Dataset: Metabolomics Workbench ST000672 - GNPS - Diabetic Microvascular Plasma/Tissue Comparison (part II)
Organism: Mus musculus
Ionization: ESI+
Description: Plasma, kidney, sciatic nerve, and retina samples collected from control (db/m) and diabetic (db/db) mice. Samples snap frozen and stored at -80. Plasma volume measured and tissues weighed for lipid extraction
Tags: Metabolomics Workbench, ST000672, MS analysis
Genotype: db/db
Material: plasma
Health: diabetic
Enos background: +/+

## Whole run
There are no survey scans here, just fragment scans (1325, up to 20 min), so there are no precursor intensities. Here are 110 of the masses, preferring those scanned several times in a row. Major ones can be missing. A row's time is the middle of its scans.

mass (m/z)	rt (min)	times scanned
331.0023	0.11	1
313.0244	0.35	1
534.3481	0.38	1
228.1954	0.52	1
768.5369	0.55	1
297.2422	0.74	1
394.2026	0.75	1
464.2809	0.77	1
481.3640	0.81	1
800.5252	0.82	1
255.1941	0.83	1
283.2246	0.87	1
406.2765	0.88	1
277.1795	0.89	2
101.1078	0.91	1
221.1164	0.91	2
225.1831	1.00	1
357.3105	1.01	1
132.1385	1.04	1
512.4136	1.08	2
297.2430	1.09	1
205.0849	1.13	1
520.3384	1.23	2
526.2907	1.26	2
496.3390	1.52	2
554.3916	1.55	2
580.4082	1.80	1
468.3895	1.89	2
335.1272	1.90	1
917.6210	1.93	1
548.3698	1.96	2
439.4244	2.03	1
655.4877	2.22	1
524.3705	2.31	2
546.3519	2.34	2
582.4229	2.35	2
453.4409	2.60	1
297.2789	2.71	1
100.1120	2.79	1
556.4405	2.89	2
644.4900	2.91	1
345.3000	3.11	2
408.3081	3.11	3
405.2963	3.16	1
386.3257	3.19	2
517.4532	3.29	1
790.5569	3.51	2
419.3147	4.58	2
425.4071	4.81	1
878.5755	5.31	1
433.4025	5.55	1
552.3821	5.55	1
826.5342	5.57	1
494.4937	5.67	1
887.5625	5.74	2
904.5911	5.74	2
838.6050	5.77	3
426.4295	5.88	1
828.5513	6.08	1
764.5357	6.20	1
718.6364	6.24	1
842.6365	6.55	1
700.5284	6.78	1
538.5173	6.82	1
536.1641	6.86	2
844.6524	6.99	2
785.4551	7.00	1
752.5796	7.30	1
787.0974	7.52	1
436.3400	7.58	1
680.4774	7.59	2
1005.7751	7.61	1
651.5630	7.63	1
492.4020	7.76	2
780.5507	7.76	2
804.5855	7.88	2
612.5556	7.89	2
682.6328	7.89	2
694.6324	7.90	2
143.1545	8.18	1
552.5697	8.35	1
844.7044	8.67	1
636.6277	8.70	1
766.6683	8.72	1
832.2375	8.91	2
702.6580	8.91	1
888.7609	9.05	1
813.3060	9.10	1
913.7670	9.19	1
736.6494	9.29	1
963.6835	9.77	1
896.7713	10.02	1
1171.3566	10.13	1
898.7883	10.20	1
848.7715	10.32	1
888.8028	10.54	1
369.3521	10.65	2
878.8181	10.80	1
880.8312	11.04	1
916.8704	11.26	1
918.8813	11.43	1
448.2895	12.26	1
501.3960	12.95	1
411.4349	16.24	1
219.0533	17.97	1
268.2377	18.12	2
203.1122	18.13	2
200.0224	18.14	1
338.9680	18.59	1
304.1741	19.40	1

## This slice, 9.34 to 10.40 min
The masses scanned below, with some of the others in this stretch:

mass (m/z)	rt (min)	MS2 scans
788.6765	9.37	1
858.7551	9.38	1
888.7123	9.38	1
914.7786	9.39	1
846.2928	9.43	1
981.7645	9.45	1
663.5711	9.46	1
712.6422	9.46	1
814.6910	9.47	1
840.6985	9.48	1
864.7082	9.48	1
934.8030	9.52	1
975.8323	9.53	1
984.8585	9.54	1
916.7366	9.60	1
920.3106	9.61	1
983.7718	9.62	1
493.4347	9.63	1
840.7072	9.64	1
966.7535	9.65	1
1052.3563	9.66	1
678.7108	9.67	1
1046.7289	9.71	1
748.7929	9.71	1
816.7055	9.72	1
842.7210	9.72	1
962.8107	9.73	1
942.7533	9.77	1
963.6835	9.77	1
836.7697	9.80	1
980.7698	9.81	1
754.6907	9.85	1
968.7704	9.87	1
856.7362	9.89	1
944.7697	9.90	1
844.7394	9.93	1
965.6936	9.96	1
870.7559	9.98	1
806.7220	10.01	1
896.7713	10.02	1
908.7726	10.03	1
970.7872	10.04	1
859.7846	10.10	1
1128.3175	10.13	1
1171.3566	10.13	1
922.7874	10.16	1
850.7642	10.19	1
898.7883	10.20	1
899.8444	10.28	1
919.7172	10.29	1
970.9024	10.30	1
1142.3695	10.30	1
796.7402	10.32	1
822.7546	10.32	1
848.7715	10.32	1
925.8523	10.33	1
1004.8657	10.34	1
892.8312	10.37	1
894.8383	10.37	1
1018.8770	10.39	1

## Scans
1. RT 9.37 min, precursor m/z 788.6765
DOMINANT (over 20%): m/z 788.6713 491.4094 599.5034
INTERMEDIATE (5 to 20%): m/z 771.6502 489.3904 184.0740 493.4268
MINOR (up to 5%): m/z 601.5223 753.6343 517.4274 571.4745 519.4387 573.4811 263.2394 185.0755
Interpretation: Peaks explained: 771.6502 C49H87O6+, 599.5034 C39H67O4+, 491.4094 C31H55O4+. triacylglycerol; TG 46:4; C49H86O6; [M+NH4]+.

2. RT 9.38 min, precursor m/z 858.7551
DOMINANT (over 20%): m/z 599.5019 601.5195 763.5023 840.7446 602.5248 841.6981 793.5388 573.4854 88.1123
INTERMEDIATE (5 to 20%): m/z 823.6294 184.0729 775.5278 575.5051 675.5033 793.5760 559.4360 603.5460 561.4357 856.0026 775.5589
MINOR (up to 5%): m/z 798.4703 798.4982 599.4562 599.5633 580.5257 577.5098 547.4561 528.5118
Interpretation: Composition C54H100NO6+; not identified further. Likely class: Glycerolipids.

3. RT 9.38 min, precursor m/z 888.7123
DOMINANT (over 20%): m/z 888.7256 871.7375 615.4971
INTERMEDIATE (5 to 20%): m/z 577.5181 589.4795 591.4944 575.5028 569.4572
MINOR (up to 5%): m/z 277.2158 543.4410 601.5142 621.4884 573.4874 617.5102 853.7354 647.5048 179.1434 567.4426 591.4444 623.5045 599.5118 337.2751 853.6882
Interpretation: Ion formula probably C57H94NO6+. A better scan would help confirm this.

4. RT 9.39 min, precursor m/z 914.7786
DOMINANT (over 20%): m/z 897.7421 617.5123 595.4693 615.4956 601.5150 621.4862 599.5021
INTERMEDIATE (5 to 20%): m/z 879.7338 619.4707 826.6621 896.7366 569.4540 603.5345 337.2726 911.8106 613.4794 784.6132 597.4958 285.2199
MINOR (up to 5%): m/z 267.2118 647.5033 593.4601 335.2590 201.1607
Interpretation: Composition C57H104NO7+; not identified further.

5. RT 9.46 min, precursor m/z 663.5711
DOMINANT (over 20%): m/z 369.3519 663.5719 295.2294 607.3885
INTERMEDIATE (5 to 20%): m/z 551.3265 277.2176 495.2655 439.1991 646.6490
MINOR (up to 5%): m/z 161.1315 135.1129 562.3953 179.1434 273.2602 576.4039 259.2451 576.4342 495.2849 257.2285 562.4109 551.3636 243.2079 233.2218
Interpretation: Likely formula C45H74O3 ([M+H]+, ion C45H75O3+).

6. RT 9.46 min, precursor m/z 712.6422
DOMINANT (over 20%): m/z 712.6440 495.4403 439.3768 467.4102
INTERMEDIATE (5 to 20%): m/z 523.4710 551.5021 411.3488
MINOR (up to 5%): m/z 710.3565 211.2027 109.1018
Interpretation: Lipid: TG 40:0 (C43H82O6, [M+NH4]+).

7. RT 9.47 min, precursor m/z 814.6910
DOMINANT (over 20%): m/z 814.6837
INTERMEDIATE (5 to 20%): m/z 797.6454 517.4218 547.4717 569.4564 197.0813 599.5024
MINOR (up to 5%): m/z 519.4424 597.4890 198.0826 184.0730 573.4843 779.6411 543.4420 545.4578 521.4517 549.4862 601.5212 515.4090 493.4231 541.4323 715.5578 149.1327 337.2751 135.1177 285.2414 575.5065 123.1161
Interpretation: Assigned product ions: 569.4564 C37H61O4+, 547.4717 C35H63O4+, 517.4218 C33H57O4+. [M+NH4]+ of TG 48:5, C51H88O6 (rule-based lipid annotation).

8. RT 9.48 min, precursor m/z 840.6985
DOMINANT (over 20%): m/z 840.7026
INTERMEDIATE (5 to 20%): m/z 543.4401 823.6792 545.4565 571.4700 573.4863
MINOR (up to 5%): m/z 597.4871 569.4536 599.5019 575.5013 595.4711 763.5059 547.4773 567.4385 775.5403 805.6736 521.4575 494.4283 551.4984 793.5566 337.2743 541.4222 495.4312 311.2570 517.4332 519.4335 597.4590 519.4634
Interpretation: Precursor loses NH3 to 823.6792. Ion formula probably C53H94NO6+.

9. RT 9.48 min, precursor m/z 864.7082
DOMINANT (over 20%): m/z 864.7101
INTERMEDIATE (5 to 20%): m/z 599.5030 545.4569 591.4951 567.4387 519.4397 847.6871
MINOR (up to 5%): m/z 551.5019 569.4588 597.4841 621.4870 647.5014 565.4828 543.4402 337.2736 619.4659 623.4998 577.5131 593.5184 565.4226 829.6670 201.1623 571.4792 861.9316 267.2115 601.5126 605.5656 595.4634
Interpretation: triacylglycerol; TG 52:8; C55H90O6; [M+NH4]+.

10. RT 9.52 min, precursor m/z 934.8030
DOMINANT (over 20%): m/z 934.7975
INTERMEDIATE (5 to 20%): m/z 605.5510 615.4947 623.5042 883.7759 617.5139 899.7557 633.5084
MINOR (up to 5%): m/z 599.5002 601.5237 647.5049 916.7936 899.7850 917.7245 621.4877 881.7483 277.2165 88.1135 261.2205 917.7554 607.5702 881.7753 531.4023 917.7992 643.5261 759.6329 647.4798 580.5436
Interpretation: Precursor loses H2O to 916.7936. Small ions: 88.1135 C5H14N+. Formula: undetermined. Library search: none.

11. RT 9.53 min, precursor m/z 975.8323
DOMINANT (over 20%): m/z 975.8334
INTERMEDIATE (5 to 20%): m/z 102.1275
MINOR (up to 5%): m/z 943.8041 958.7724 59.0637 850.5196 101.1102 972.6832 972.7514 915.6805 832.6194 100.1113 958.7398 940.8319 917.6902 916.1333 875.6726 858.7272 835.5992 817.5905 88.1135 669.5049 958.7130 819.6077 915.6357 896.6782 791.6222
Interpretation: Precursor loses CH4O to 943.8041. Ion formula probably C59H111N2O8+. Another ion of the same compound would help confirm this.

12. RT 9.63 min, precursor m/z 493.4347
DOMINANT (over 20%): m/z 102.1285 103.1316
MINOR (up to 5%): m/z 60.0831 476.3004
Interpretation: Small ions: 102.1285 C6H16N+. Formula candidates: C30H57N2O3+ 0.25. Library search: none.

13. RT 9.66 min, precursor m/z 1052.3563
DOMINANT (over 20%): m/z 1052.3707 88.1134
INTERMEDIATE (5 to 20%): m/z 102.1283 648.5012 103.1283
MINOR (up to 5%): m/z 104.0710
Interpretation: Small ions: 104.0710 C4H10NO2+, 102.1283 C6H16N+, 88.1134 C5H14N+. Formula: undetermined. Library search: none.

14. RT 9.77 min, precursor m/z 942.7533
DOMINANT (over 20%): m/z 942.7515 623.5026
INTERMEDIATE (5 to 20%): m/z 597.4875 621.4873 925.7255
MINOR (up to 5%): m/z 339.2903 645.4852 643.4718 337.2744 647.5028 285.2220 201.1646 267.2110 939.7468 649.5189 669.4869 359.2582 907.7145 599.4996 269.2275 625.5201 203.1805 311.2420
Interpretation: Assigned ions: 623.5026 C41H67O4+, 621.4873 C41H65O4+, 597.4875 C39H65O4+. [M+NH4]+ of TG 58:11, C61H96O6 (rule-based lipid annotation).

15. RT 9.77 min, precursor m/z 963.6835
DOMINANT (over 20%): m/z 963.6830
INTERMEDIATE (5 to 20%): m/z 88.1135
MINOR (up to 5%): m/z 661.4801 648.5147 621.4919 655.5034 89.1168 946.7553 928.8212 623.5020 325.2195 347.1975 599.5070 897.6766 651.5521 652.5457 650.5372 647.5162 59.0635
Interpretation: Appears at about the same time as scan 14, and together they fit one molecule, C61H96O6, as [M+NH4]+ there and [M+K]+ here. So this ion is probably C61H96KO6+.

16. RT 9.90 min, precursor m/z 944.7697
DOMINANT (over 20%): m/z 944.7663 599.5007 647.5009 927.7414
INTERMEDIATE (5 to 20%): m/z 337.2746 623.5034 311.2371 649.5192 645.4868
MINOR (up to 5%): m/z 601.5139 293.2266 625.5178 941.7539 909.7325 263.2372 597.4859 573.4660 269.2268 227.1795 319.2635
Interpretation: Assigned ions: 927.7414 C61H99O6+, 647.5009 C43H67O4+, 623.5034 C41H67O4+, 599.5007 C39H67O4+, 337.2746 C21H37O3+, 311.2371 C22H31O+. Level 3: TG 58:10 | C61H98O6 | [M+NH4]+.

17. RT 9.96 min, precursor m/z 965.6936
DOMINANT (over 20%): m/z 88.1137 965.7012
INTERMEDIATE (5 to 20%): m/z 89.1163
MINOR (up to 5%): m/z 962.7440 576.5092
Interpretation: Comes out with scan 16, and together they fit one molecule, C61H98O6, as [M+NH4]+ there and [M+K]+ here. So this ion is probably C61H98KO6+.

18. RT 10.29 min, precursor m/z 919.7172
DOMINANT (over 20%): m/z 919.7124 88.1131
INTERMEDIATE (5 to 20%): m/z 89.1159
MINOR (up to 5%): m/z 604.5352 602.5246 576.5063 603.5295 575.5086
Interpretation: Composition C57H100KO6+; not identified further. Another ion of the same compound would help confirm this.

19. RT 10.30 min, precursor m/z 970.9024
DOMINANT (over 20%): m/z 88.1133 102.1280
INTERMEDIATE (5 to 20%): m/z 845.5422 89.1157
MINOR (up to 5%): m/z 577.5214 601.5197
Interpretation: Small ions: 102.1280 C6H16N+, 88.1133 C5H14N+. Formula: undetermined. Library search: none.

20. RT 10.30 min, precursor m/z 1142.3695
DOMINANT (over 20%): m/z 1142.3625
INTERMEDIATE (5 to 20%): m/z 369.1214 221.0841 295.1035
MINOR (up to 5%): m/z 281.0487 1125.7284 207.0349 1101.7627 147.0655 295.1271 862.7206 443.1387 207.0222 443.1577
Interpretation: Reads as siloxane background ion.

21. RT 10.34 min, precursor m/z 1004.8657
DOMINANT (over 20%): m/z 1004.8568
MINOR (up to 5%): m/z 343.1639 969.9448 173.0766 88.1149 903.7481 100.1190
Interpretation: Ion formula probably C63H115NNaO6+. Another ion of the same compound would help confirm this.

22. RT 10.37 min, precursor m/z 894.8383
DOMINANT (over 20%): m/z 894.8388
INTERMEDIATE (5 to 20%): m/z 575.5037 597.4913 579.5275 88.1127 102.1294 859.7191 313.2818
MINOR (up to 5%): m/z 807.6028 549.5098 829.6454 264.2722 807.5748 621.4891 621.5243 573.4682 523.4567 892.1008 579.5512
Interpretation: Ion formula probably C56H110NO6+. What was isolated is the M+2 isotope of that ion.

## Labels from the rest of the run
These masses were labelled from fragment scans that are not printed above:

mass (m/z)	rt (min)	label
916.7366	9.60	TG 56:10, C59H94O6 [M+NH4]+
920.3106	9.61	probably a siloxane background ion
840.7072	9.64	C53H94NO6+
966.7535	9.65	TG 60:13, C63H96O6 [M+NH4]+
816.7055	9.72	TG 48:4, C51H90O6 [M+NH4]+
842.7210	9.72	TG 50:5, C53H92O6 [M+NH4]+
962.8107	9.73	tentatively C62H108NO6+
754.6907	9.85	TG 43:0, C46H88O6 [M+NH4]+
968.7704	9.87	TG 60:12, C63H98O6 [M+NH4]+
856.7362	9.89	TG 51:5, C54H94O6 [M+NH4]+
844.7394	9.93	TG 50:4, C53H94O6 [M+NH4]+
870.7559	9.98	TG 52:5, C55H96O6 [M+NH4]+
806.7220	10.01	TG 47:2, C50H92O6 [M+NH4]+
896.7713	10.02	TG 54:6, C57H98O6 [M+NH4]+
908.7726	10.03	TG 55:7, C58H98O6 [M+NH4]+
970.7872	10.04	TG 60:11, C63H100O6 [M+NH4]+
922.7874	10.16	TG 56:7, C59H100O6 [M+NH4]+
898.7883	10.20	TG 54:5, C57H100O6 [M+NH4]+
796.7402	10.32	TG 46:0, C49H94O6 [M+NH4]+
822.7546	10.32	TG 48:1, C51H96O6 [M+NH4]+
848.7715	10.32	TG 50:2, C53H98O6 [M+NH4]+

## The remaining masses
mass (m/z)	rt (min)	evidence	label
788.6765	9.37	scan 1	TG 46:4, C49H86O6 [M+NH4]+
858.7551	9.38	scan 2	C54H100NO6+
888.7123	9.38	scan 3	tentatively C57H94NO6+
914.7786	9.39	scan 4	probably C57H104NO7+
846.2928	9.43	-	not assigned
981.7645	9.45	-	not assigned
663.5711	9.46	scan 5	probably C45H74O3 [M+H]+
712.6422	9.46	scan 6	TG 40:0, C43H82O6 [M+NH4]+
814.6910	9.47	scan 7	TG 48:5, C51H88O6 [M+NH4]+
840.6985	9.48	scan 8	tentatively C53H94NO6+
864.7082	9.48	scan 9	TG 52:8, C55H90O6 [M+NH4]+
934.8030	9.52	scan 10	not assigned
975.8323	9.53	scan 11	tentatively C59H111N2O8+
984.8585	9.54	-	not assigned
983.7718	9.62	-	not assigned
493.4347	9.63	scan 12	not assigned
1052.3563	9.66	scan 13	not assigned
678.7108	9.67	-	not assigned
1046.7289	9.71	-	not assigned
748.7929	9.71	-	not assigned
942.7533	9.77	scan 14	TG 58:11, C61H96O6 [M+NH4]+
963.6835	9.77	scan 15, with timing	probably [M+K]+ of the molecule that gives 942.7533 (TG 58:11)
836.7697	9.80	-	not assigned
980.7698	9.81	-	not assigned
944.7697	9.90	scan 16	TG 58:10, C61H98O6 [M+NH4]+
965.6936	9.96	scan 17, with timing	probably [M+K]+ of the molecule that gives 944.7697 (TG 58:10)
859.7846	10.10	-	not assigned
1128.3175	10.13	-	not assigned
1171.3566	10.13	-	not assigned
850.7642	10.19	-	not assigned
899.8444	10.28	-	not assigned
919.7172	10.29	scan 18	probably C57H100KO6+
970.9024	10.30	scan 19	not assigned
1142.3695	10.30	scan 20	probably a siloxane background ion
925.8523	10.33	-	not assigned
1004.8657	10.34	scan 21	tentatively C63H115NNaO6+
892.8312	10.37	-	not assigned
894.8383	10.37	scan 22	perhaps an isotope peak of C56H110NO6+
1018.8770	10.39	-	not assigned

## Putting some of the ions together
- At 9.77 min, 2 masses probably come from one molecule, TG 58:11 (C61H96O6): 942.7533 [M+NH4]+ and 963.6835 [M+K]+.
- At 9.90 min, 2 masses probably come from one molecule, TG 58:10 (C61H98O6): 944.7697 [M+NH4]+ and 965.6936 [M+K]+.